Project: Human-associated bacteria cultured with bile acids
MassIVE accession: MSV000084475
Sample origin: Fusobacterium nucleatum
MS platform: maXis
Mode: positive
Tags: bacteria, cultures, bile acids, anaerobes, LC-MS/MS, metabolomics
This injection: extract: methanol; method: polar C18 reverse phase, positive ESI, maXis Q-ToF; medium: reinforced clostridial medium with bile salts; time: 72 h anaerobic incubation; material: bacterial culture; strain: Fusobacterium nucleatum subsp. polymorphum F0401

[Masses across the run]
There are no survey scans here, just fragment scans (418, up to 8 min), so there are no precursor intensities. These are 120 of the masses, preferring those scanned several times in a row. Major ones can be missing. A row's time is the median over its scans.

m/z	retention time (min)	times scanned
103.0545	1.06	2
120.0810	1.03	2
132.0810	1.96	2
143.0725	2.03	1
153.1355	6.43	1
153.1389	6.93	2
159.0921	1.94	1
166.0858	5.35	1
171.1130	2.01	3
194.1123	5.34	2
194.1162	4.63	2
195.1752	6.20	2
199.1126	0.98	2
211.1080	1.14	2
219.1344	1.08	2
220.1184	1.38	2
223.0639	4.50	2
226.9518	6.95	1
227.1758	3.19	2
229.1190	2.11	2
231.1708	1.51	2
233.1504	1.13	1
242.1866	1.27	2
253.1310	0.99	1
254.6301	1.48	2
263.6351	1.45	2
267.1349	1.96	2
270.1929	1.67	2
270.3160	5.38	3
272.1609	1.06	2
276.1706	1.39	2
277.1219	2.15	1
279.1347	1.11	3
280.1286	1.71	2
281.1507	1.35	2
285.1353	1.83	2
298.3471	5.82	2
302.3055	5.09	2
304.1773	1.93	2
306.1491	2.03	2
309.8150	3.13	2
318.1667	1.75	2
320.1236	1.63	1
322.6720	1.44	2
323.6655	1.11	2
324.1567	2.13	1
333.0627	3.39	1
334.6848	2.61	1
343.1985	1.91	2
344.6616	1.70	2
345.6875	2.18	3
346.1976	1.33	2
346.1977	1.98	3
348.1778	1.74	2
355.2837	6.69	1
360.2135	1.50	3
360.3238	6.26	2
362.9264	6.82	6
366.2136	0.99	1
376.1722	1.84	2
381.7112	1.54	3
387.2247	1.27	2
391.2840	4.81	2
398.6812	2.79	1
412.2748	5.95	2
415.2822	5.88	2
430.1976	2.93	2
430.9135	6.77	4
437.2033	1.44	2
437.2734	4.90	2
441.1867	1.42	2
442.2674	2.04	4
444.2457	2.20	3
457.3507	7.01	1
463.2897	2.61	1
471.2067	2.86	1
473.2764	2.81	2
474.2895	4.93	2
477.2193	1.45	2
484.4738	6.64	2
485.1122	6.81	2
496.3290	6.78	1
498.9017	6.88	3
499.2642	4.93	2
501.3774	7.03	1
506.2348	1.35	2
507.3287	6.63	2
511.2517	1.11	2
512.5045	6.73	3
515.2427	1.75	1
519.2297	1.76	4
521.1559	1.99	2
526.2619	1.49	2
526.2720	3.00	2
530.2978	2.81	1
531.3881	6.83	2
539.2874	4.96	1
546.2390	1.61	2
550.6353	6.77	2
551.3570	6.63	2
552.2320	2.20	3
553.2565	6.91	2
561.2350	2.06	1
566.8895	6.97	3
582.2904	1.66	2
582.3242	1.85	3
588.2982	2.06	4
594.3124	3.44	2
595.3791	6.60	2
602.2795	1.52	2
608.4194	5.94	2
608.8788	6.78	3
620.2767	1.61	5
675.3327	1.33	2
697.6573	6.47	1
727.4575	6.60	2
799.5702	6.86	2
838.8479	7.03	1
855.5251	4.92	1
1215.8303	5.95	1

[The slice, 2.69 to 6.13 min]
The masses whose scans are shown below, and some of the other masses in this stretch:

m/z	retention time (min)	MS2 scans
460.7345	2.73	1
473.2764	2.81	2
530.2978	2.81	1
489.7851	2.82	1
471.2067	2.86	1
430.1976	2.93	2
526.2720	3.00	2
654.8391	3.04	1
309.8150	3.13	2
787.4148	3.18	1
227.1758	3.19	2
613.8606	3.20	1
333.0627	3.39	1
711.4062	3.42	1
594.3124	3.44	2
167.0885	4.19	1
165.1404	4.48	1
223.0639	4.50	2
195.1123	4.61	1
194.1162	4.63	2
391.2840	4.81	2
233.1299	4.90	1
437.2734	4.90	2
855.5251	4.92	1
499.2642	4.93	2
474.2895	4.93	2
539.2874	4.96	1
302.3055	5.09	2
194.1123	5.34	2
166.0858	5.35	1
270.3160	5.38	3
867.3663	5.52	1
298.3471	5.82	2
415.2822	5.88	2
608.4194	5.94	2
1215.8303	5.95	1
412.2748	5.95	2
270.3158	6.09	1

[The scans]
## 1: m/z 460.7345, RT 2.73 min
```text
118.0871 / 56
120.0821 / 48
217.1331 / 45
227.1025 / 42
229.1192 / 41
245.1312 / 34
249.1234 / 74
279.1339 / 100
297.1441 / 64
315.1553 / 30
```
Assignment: Small ions: 118.0871 C5H12NO2+.

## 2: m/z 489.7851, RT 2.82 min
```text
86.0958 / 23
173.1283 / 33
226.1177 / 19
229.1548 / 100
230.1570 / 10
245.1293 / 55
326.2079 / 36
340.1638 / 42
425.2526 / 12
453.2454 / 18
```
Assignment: Small ions: 86.0958 C5H12N+.

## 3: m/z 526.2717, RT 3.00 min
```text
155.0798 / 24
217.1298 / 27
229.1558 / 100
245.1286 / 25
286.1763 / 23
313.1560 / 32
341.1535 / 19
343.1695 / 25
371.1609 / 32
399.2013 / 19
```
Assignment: No confident match or formula.

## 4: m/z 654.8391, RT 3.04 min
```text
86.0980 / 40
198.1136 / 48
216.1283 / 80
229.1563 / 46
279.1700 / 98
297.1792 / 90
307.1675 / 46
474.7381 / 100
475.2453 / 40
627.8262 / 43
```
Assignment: Precursor loses HCN to 627.8262.

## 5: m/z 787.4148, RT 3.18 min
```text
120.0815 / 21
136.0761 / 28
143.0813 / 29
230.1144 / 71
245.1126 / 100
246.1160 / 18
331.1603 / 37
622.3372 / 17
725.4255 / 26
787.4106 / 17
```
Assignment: Small ions: 143.0813 C6H11N2O2+, 136.0761 C8H10NO+, 120.0815 C8H10N+.

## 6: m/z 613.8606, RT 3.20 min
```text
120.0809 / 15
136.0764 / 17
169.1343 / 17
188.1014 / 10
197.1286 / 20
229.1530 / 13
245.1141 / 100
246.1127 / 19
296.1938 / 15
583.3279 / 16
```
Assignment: Small ions: 169.1343 C9H17N2O+, 136.0764 C8H10NO+, 120.0809 C8H10N+.

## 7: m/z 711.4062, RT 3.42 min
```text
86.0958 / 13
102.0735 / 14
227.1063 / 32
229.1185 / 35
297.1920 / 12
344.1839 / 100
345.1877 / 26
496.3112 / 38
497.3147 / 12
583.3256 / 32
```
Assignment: Small ions: 86.0958 C5H12N+.

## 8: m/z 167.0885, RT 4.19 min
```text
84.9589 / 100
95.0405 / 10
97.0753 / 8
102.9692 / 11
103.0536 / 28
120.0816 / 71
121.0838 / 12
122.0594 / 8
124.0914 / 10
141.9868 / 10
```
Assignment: Small ions: 97.0753 C5H9N2+.

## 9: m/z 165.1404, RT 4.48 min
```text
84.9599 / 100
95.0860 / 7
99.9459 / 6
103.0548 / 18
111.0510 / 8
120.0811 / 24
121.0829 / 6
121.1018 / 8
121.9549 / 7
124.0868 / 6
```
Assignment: Small ions: 121.1018 C9H13+, 120.0811 C8H10N+, 95.0860 C7H11+.

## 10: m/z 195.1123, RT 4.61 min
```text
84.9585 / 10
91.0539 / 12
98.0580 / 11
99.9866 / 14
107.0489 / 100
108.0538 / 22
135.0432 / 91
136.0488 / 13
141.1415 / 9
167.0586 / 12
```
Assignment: Ion formula C10H15N2O2+; adduct and structure open. This scan alone may not settle the call. (p = 0.97).
Ranked candidates for C10H14N2O2 [M+H]+: 4-[(2-aminoethylamino)methyl]benzoic acid, NCCNCc1ccc(C(=O)O)cc1 (9%) | 2-aminoethyl 4-(aminomethyl)benzoate, NCCOC(=O)c1ccc(CN)cc1 (4%) | none of these (87%)

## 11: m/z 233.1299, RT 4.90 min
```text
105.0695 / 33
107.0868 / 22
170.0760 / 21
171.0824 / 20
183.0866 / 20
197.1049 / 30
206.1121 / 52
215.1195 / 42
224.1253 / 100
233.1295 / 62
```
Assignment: Precursor loses H2O to 215.1195. Small ions: 105.0695 C8H9+.

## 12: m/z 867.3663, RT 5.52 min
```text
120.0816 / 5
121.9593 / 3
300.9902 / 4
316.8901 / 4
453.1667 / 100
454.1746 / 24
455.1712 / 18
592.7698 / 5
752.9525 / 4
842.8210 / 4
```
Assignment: Tentative composition C42H52N8NaO11+. (p = 0.53)

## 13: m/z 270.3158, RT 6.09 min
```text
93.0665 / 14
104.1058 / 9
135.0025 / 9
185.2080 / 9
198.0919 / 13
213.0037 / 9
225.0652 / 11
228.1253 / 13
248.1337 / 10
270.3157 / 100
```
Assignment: Tentative composition C18H40N+.

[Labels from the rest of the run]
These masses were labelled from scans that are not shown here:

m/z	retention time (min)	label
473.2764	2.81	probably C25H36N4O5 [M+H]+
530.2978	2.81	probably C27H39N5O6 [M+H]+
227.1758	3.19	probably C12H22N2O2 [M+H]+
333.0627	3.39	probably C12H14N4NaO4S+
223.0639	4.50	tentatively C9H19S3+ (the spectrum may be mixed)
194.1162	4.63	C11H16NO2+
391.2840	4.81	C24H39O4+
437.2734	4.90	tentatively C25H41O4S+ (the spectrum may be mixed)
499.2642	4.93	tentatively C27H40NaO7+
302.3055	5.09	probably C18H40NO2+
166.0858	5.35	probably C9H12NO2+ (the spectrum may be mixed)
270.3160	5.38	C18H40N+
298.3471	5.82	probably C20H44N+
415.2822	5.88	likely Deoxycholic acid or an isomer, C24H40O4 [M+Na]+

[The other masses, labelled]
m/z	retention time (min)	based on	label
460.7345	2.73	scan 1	unassigned
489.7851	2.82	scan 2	unassigned
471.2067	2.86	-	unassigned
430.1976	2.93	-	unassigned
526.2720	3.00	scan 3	unassigned
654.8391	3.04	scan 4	unassigned
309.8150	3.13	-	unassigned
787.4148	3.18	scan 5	unassigned
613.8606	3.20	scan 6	unassigned
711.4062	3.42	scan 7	unassigned
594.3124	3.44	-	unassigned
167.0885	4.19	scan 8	unassigned
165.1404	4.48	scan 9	unassigned
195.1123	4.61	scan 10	probably C10H15N2O2+
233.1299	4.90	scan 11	unassigned
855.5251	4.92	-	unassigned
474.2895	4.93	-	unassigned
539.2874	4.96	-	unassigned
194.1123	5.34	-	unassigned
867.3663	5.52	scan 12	tentatively C42H52N8NaO11+
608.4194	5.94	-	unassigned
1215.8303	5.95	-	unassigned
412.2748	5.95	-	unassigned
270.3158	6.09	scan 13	tentatively C18H40N+